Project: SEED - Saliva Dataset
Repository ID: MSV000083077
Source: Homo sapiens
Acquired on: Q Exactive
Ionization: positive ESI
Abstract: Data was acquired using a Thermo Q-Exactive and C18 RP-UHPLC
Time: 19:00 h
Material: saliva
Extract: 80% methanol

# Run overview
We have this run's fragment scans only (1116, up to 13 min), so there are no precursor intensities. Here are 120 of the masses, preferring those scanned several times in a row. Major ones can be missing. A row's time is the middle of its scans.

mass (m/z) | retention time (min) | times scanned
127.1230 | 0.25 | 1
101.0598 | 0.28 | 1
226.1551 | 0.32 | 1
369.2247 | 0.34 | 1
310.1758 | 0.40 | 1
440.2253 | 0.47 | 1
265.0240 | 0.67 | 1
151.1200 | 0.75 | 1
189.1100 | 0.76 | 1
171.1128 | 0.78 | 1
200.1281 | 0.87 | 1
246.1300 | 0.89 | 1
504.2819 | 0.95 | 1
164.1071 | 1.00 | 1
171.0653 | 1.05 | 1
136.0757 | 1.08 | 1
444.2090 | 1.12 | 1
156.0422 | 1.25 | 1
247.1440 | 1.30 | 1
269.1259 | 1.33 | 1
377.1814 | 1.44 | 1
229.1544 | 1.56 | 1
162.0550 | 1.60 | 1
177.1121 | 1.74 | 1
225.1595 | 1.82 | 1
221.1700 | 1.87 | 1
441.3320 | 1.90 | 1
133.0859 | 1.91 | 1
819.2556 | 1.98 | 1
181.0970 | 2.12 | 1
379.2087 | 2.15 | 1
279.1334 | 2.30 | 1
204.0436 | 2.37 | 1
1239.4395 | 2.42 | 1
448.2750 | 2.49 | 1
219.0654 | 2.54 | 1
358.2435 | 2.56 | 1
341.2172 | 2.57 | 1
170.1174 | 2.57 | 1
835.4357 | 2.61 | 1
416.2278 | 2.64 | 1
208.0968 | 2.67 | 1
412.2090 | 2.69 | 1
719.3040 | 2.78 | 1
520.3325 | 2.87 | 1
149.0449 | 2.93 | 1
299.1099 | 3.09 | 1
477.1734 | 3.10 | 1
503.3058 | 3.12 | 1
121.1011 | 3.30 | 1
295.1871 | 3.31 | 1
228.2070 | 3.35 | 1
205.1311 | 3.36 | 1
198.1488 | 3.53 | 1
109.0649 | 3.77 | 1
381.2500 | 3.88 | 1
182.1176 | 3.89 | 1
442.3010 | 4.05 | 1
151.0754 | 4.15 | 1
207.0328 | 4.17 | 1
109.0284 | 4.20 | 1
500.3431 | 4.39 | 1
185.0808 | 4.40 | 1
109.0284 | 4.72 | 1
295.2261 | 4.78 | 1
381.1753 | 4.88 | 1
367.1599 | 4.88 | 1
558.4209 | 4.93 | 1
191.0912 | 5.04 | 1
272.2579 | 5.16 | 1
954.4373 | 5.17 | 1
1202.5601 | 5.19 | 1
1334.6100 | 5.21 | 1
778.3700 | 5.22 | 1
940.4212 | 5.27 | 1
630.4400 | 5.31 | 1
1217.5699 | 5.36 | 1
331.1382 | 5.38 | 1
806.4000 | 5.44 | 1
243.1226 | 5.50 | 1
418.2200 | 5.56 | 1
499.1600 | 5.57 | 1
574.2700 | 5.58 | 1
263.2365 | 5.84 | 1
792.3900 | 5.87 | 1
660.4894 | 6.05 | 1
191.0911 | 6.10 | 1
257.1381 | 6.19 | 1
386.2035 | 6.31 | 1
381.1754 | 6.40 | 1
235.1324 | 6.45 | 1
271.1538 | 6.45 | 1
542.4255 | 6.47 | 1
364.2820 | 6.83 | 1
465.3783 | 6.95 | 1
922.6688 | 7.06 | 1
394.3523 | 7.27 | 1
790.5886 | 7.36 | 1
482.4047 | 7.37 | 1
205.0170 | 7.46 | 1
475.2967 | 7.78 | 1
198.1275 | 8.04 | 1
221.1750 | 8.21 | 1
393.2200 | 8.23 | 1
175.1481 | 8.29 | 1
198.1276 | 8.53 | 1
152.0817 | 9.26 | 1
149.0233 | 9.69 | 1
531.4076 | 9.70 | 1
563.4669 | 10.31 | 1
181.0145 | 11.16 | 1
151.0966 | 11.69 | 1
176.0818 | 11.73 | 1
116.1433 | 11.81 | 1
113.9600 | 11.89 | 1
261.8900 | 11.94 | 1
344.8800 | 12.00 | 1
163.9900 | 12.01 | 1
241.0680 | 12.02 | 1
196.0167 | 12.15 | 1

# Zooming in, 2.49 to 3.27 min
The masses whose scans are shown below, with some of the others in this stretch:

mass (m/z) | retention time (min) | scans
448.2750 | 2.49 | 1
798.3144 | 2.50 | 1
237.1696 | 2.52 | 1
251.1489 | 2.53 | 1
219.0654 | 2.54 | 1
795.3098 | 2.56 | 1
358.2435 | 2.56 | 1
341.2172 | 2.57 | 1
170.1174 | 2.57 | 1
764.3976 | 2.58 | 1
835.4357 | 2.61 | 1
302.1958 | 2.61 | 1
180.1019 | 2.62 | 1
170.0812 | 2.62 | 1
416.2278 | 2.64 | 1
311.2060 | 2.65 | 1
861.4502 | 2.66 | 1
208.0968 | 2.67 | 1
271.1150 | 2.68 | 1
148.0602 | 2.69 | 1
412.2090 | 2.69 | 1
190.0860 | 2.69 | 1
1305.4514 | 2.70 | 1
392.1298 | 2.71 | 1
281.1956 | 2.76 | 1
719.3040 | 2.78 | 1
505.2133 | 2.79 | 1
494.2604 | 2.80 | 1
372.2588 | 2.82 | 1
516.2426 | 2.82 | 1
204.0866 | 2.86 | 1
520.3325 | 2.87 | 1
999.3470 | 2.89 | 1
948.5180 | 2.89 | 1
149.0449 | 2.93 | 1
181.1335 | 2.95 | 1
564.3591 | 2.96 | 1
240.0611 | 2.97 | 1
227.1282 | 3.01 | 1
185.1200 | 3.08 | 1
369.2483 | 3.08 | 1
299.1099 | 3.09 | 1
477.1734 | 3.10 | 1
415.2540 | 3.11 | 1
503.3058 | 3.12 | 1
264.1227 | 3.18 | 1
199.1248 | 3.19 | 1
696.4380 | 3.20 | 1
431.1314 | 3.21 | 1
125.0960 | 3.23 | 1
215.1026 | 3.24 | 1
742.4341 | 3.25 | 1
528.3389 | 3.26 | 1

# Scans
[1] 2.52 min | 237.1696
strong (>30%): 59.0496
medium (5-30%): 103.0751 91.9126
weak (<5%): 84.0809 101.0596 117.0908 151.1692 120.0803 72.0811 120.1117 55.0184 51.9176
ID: C11H25O5+; most likely C11H24O5 as [M+H]+. No structure assigned. Class: Organooxygen compounds.
Assigned peaks: m/z 59.0496 C3H7O+ | m/z 103.0751 C5H11O2+

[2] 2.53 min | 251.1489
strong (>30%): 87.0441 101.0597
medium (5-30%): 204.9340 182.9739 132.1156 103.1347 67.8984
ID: C11H23O6+; most likely C11H22O6 as [M+H]+. No structure assigned.
Assigned peaks: m/z 87.0441 C4H7O2+ | m/z 101.0597 C5H9O2+

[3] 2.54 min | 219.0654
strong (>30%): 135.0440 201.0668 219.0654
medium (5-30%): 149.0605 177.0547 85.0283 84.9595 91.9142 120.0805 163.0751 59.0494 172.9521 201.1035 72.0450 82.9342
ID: Ion formula probably C12H11O4+.
Structure candidates for C12H10O4 [M+H]+, most likely first: 3-acetyl-8-methoxy-2H-chromen-2-one, COc1cccc2cc(C(C)=O)c(=O)oc12 (11%) | 4-hydroxy-6-(4-methoxyphenyl)pyran-2-one, COc1ccc(-c2cc(O)cc(=O)o2)cc1 (8%) | 4-hydroxy-6-(3-methoxyphenyl)pyran-2-one, COc1cccc(-c2cc(O)cc(=O)o2)c1 (4%) | other (77%)
Assigned peaks: m/z 85.0283 C4H5O2+ | m/z 135.0440 C8H7O2+ (C4H4O2 lost) | m/z 149.0605 C9H9O2+ (C3H2O2 lost) | m/z 163.0751 C10H11O2+ (C2O2 lost) | m/z 177.0547 C10H9O3+ (C2H2O lost) | m/z 219.0654 precursor

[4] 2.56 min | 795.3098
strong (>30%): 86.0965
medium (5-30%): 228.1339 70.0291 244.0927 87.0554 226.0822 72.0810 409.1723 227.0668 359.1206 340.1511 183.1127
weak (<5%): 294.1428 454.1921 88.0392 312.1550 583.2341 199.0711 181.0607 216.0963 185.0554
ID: Small ions: 87.0554 C3H7N2O+, 86.0965 C5H12N+, 72.0810 C4H10N+, 70.0291 C3H4NO+. Commonly read as 86.0965 (leucine or isoleucine immonium), though other structures fit.

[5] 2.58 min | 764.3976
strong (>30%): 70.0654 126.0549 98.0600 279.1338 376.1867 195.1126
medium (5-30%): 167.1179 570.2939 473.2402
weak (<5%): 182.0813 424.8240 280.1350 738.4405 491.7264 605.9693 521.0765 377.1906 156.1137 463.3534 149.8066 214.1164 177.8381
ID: C39H54N7O9+; most likely C39H53N7O9 as [M+H]+. No structure assigned.
Structure candidates for C39H53N7O9 [M+H]+, most likely first: O=C(O)C(Cc1ccc(O)cc1)NC(=O)C1CCCN1C(=O)C1CCCN1C(=O)C1CCCN1C(=O)C1CCCN1C(=O)C1CCCN1C(=O)C1CCCN1 (in silico) (21%) | other (79%)
Assigned peaks: m/z 70.0654 C4H8N+ | m/z 98.0600 C5H8NO+ | m/z 126.0549 C6H8NO2+ | m/z 167.1179 C9H15N2O+ | m/z 195.1126 C10H15N2O2+ | m/z 279.1338 C14H19N2O4+ | m/z 473.2402 C24H33N4O6+

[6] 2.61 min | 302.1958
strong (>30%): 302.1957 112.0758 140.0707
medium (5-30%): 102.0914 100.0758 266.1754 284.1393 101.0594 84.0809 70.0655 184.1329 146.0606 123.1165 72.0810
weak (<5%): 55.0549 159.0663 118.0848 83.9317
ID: C15H28NO5+; most likely C15H27NO5 as [M+H]+. No structure assigned.
Assigned peaks: m/z 55.0549 C4H7+ | m/z 70.0655 C4H8N+ | m/z 72.0810 C4H10N+ | m/z 84.0809 C5H10N+ | m/z 100.0758 C5H10NO+ | m/z 101.0594 C5H9O2+ | m/z 102.0914 C5H12NO+ | m/z 112.0758 C6H10NO+ | m/z 123.1165 C9H15+ | m/z 140.0707 C7H10NO2+ | m/z 146.0606 C9H8NO+ | m/z 184.1329 C10H18NO2+ | m/z 266.1754 C15H24NO3+ (2 H2O lost) | m/z 302.1957 precursor

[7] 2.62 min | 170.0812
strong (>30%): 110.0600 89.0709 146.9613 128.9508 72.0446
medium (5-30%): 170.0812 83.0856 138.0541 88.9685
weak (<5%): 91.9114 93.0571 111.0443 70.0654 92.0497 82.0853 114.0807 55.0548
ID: Composition C8H12NO3+; not identified further.

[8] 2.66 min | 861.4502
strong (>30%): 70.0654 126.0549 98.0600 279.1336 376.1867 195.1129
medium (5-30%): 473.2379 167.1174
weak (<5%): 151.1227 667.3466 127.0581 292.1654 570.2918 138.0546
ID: C44H61N8O10+; most likely C44H60N8O10 as [M+H]+. No structure assigned.
Structure candidates for C44H60N8O10 [M+H]+, most likely first: O=C(O)C(Cc1ccc(O)cc1)NC(=O)C1CCCN1C(=O)C1CCCN1C(=O)C1CCCN1C(=O)C1CCCN1C(=O)C1CCCN1C(=O)C1CCCN1C(=O)C1CCCN1 (in silico) (22%) | other (78%)
Assigned peaks: m/z 70.0654 C4H8N+ | m/z 98.0600 C5H8NO+ | m/z 126.0549 C6H8NO2+ | m/z 167.1174 C9H15N2O+ | m/z 195.1129 C10H15N2O2+ | m/z 279.1336 C14H19N2O4+ | m/z 376.1867 C19H26N3O5+

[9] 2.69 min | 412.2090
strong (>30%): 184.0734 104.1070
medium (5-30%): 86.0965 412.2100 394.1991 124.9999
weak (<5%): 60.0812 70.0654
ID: Tentatively the lipid LPC 9:1;O (C17H34NO8P, [M+H]+).
Assigned peaks: m/z 60.0812 C3H10N+ | m/z 86.0965 C5H12N+ | m/z 104.1070 C5H14NO+ | m/z 124.9999 C2H6O4P+ | m/z 184.0734 C5H15NO4P+ | m/z 394.1991 C17H33NO7P+ (H2O lost) | m/z 412.2100 precursor

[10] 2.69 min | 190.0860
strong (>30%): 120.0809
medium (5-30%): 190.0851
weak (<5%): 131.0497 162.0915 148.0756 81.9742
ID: C11H12NO2+; most likely C11H11NO2 as [M+H]+. No structure assigned.
Structure candidates for C11H13NO3 [M+H-H2O]+, most likely first: N-acetylphenylalanine, CC(=O)NC(Cc1ccccc1)C(=O)O (11%) | other (89%)
Assigned peaks: m/z 120.0809 C8H10N+ (C3H2O2 lost) | m/z 131.0497 C9H7O+ (C2H5NO lost) | m/z 190.0851 precursor

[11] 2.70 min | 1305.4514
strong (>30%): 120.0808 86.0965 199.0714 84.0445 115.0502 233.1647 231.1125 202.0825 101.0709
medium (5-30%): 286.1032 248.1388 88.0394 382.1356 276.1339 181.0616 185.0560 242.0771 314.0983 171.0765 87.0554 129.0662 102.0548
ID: Small ions: 171.0765 C7H11N2O3+, 129.0662 C5H9N2O2+, 120.0808 C8H10N+, 115.0502 C4H7N2O2+, 102.0548 C4H8NO2+, 101.0709 C4H9N2O+, 88.0394 C3H6NO2+, 87.0554 C3H7N2O+, 86.0965 C5H12N+, 84.0445 C4H6NO+. Commonly read as 120.0808 (phenylalanine immonium), 86.0965 (leucine or isoleucine immonium), 84.0445 (glutamate or glutamine fragment), though other structures fit.

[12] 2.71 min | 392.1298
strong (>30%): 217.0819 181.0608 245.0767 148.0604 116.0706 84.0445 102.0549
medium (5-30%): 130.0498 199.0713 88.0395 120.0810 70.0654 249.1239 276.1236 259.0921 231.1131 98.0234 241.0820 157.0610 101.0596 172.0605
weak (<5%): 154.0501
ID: C14H22N3O10+; most likely C14H21N3O10 as [M+H]+. No structure assigned. Class: Polypeptides.
Structure candidates for C14H21N3O10 [M+H]+, most likely first: Asp-Glu-Glu, NC(CC(=O)O)C(=O)NC(CCC(=O)O)C(=O)NC(CCC(=O)O)C(=O)O (49%) | other (51%)
Assigned peaks: m/z 70.0654 C4H8N+ | m/z 84.0445 C4H6NO+ | m/z 88.0395 C3H6NO2+ | m/z 98.0234 C4H4NO2+ | m/z 101.0596 C5H9O2+ | m/z 102.0549 C4H8NO2+ | m/z 116.0706 C5H10NO2+ | m/z 120.0810 C8H10N+ | m/z 130.0498 C5H8NO3+ | m/z 148.0604 C5H10NO4+ | m/z 154.0501 C7H8NO3+ | m/z 157.0610 C6H9N2O3+ | m/z 172.0605 C7H10NO4+ | m/z 181.0608 C8H9N2O3+ | m/z 199.0713 C8H11N2O4+ | m/z 217.0819 C8H13N2O5+ | m/z 231.1131 C13H15N2O2+ | m/z 241.0820 C10H13N2O5+ | m/z 245.0767 C9H13N2O6+ | m/z 249.1239 C13H17N2O3+ | m/z 259.0921 C10H15N2O6+

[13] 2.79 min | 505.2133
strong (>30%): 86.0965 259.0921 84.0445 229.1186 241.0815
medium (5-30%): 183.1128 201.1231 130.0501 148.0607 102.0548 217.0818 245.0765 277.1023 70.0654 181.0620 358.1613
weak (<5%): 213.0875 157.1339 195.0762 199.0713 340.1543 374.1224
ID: C20H33N4O11+; most likely C20H32N4O11 as [M+H]+. No structure assigned. Class: Polypeptides.
Structure candidates for C20H32N4O11 [M+H]+, most likely first: CCC(C)C(N)C(=O)NC(CC(=O)O)C(=O)NC(CCC(=O)O)C(=O)NC(CCC(=O)O)C(=O)O (in silico) (15%) | other (85%)
Assigned peaks: m/z 70.0654 C4H8N+ | m/z 84.0445 C4H6NO+ | m/z 86.0965 C5H12N+ | m/z 102.0548 C4H8NO2+ | m/z 130.0501 C5H8NO3+ | m/z 148.0607 C5H10NO4+ | m/z 157.1339 C8H17N2O+ | m/z 183.1128 C9H15N2O2+ | m/z 201.1231 C9H17N2O3+ | m/z 213.0875 C9H13N2O4+ | m/z 217.0818 C8H13N2O5+ | m/z 229.1186 C10H17N2O4+ | m/z 241.0815 C10H13N2O5+ | m/z 245.0765 C9H13N2O6+ | m/z 259.0921 C10H15N2O6+ | m/z 277.1023 C10H17N2O7+ | m/z 358.1613 C15H24N3O7+

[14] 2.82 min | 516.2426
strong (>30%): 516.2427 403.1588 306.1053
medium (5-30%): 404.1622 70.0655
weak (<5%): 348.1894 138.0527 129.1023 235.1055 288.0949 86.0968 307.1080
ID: C23H35N5NaO7+; most likely C23H35N5O7 as [M+Na]+. No structure assigned. Class: Polypeptides.
Assigned peaks: m/z 70.0655 C4H8N+ | m/z 138.0527 C5H9NNaO2+ | m/z 348.1894 C16H27N3NaO4+ | m/z 403.1588 C17H24N4NaO6+ | m/z 516.2427 precursor

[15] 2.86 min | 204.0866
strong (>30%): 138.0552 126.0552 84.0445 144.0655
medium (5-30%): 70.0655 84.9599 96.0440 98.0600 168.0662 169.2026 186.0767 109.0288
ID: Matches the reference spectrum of N-acetylglucosamine. Formula C8H15NO6, ion [M+H-H2O]+, structure CC(=O)NC1C(O)OC(CO)C(O)C1O. The spectrum does not separate it from N-Acetyl-D-Mannosamine (CC(=O)NC(C=O)C(O)C(O)C(O)CO).
Assigned peaks: m/z 84.0445 C4H6NO+ | m/z 96.0440 C5H6NO+ | m/z 98.0600 C5H8NO+ | m/z 109.0288 C6H5O2+ | m/z 126.0552 C6H8NO2+ (C2H6O3 lost) | m/z 138.0552 C7H8NO2+ | m/z 144.0655 C6H10NO3+ (C2H4O2 lost) | m/z 168.0662 C8H10NO3+ (2 H2O lost) | m/z 186.0767 C8H12NO4+ (H2O lost)

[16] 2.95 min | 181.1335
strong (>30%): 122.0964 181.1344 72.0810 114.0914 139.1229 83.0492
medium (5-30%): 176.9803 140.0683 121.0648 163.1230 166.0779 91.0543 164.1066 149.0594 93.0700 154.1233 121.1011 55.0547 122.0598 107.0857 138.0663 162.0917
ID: Composition C10H17N2O+; not identified further.
Assigned peaks: m/z 55.0547 C4H7+ | m/z 72.0810 C4H10N+ | m/z 83.0492 C5H7O+ (C5H10N2 lost) | m/z 91.0543 C7H7+ (C3H10N2O lost) | m/z 93.0700 C7H9+ (C3H8N2O lost) | m/z 107.0857 C8H11+ (C2H6N2O lost) | m/z 114.0914 C6H12NO+ (C4H5N lost) | m/z 121.0648 C8H9O+ (C2H8N2 lost) | m/z 121.1011 C9H13+ (CH4N2O lost) | m/z 122.0598 C7H8NO+ (C3H9N lost) | m/z 122.0964 C8H12N+ (C2H5NO lost) | m/z 139.1229 C8H15N2+ (C2H2O lost) | m/z 154.1233 C9H16NO+ (HCN lost) | m/z 163.1230 C10H15N2+ (H2O lost) | m/z 164.1066 C10H14NO+ (NH3 lost) | m/z 181.1344 precursor

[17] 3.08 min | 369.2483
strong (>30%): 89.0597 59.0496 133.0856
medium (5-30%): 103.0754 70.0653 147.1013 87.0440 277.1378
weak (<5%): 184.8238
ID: Small ions: 147.1013 C7H15O3+, 103.0754 C5H11O2+, 89.0597 C4H9O2+, 87.0440 C4H7O2+, 70.0653 C4H8N+, 59.0496 C3H7O+. Commonly read as 89.0597 (polyethylene glycol unit), though other structures fit.

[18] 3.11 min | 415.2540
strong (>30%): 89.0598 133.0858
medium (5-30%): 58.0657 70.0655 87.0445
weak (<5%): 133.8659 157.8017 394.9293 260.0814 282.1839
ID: Likely Nonaethylene glycol, OCCOCCOCCOCCOCCOCCOCCOCCOCCO (C18H38O10, [M+H]+). Class: Organooxygen compounds.
Structure candidates for C18H38O10 [M+H]+, most likely first: Nonaethylene glycol, OCCOCCOCCOCCOCCOCCOCCOCCOCCO (89%) | other (11%)
Assigned peaks: m/z 87.0445 C4H7O2+ | m/z 89.0598 C4H9O2+ | m/z 133.0858 C6H13O3+

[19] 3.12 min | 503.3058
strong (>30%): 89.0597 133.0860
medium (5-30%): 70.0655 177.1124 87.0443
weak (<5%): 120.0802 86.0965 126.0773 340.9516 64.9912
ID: Small ions: 133.0860 C6H13O3+, 89.0597 C4H9O2+, 87.0443 C4H7O2+, 70.0655 C4H8N+. Commonly read as 133.0860 (polyethylene glycol unit), 89.0597 (polyethylene glycol unit), 70.0655 (proline immonium), though other structures fit.

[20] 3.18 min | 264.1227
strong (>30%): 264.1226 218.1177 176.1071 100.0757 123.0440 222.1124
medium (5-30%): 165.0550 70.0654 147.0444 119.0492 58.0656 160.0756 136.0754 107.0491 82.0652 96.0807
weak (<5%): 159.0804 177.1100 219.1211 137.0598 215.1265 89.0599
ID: C14H18NO4+; most likely C14H17NO4 as [M+H]+. No structure assigned. Class: Carboxylic acids and derivatives.
Structure candidates for C14H17NO4 [M+H]+, most likely first: CC(=O)C=C(C)NC(Cc1ccc(O)cc1)C(=O)O (in silico) (11%) | other (89%)
Assigned peaks: m/z 58.0656 C3H8N+ | m/z 70.0654 C4H8N+ | m/z 82.0652 C5H8N+ | m/z 96.0807 C6H10N+ | m/z 100.0757 C5H10NO+ | m/z 107.0491 C7H7O+ | m/z 119.0492 C8H7O+ | m/z 123.0440 C7H7O2+ | m/z 136.0754 C8H10NO+ | m/z 147.0444 C9H7O2+ | m/z 159.0804 C11H11O+ | m/z 160.0756 C10H10NO+ | m/z 165.0550 C9H9O3+ (C5H9NO lost) | m/z 176.1071 C11H14NO+ (C3H4O3 lost) | m/z 218.1177 C13H16NO2+ (CH2O2 lost) | m/z 222.1124 C12H16NO3+ (C2H2O lost) | m/z 264.1226 precursor

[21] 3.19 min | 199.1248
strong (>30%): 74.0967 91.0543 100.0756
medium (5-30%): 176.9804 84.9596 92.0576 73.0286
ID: Small ions: 91.0543 C7H7+, 74.0967 C4H12N+. Commonly read as 91.0543 (benzyl or tropylium), though other structures fit.

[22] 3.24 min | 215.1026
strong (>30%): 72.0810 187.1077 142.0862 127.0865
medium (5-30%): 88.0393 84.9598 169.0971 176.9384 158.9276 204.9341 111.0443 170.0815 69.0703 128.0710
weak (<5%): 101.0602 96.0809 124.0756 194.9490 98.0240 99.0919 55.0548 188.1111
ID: C9H15N2O4+; most likely C9H14N2O4 as [M+H]+. No structure assigned.
Structure candidates, most likely first: Cairomycin A, CC(C)C1NC(=O)C(CC(=O)O)NC1=O as [M+H]+ (6%) | Aspartyl-Valine, CC(C)C(NC(=O)C(N)CC(=O)O)C(=O)O as [M+H-H2O]+ (6%) | other (88%)
Assigned peaks: m/z 69.0703 C5H9+ | m/z 72.0810 C4H10N+ | m/z 88.0393 C3H6NO2+ | m/z 96.0809 C6H10N+ | m/z 101.0602 C5H9O2+ | m/z 111.0443 C6H7O2+ | m/z 127.0865 C6H11N2O+ (C3H4O3 lost) | m/z 128.0710 C6H10NO2+ (C3H5NO2 lost) | m/z 142.0862 C7H12NO2+ (C2H3NO2 lost) | m/z 169.0971 C8H13N2O2+ (CH2O2 lost) | m/z 170.0815 C8H12NO3+ (CH3NO lost) | m/z 187.1077 C8H15N2O3+ (CO lost)

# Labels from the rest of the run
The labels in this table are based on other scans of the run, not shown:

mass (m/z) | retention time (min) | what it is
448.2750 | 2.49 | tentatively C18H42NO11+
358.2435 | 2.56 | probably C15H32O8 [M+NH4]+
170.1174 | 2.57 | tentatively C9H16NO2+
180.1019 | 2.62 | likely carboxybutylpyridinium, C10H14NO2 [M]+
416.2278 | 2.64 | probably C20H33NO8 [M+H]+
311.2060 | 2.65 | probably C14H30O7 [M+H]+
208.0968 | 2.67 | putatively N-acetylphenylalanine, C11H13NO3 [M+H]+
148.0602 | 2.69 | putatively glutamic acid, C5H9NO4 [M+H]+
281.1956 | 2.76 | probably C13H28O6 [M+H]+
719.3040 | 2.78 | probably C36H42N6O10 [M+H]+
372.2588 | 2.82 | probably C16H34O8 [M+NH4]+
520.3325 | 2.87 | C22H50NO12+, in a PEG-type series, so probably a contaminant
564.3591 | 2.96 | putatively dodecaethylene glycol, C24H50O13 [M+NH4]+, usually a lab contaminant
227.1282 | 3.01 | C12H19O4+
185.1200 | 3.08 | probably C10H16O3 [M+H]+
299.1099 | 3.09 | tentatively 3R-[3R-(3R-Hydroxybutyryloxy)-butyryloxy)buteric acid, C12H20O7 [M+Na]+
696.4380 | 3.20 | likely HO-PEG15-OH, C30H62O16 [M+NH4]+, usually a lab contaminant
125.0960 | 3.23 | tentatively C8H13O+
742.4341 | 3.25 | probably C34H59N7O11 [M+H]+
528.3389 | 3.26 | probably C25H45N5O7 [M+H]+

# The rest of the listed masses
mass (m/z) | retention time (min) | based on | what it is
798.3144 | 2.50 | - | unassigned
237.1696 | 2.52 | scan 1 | probably C11H24O5 [M+H]+
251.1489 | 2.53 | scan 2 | probably C11H22O6 [M+H]+
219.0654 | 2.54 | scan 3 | tentatively C12H11O4+
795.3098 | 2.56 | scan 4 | unassigned
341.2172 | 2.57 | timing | probably [M+H]+ of the molecule that gives 358.2435 (C15H32O8)
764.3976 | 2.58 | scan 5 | probably C39H53N7O9 [M+H]+
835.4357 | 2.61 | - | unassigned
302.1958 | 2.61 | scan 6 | probably C15H27NO5 [M+H]+
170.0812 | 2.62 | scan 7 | probably C8H12NO3+
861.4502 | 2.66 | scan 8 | probably C44H60N8O10 [M+H]+
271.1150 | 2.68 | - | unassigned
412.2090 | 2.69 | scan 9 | tentatively LPC 9:1;O, C17H34NO8P [M+H]+
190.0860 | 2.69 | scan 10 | probably C11H11NO2 [M+H]+
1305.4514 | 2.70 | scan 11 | unassigned
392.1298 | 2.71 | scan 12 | probably C14H21N3O10 [M+H]+
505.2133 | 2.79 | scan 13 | probably C20H32N4O11 [M+H]+
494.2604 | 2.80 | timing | probably [M+H]+ of the molecule that gives 516.2426 (C23H35N5O7)
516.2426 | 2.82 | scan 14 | probably C23H35N5O7 [M+Na]+
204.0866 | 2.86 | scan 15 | putatively N-acetylglucosamine or an isomer, C8H15NO6 [M+H-H2O]+
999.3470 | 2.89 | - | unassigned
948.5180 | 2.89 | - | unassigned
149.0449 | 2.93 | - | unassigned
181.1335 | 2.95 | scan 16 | C10H17N2O+
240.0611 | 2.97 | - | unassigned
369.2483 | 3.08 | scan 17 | unassigned
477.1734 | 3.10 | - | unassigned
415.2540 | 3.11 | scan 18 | likely Nonaethylene glycol, C18H38O10 [M+H]+, usually a lab contaminant
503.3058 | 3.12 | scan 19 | unassigned
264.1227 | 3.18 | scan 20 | probably C14H17NO4 [M+H]+
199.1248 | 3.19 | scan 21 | unassigned
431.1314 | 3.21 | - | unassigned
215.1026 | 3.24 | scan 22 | probably C9H14N2O4 [M+H]+

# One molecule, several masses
- At 2.56 min, 2 masses probably come from one molecule, C15H32O8: 358.2435 [M+NH4]+ and 341.2172 [M+H]+.
- At 2.82 min, 2 masses probably come from one molecule, C23H35N5O7: 516.2426 [M+Na]+ and 494.2604 [M+H]+.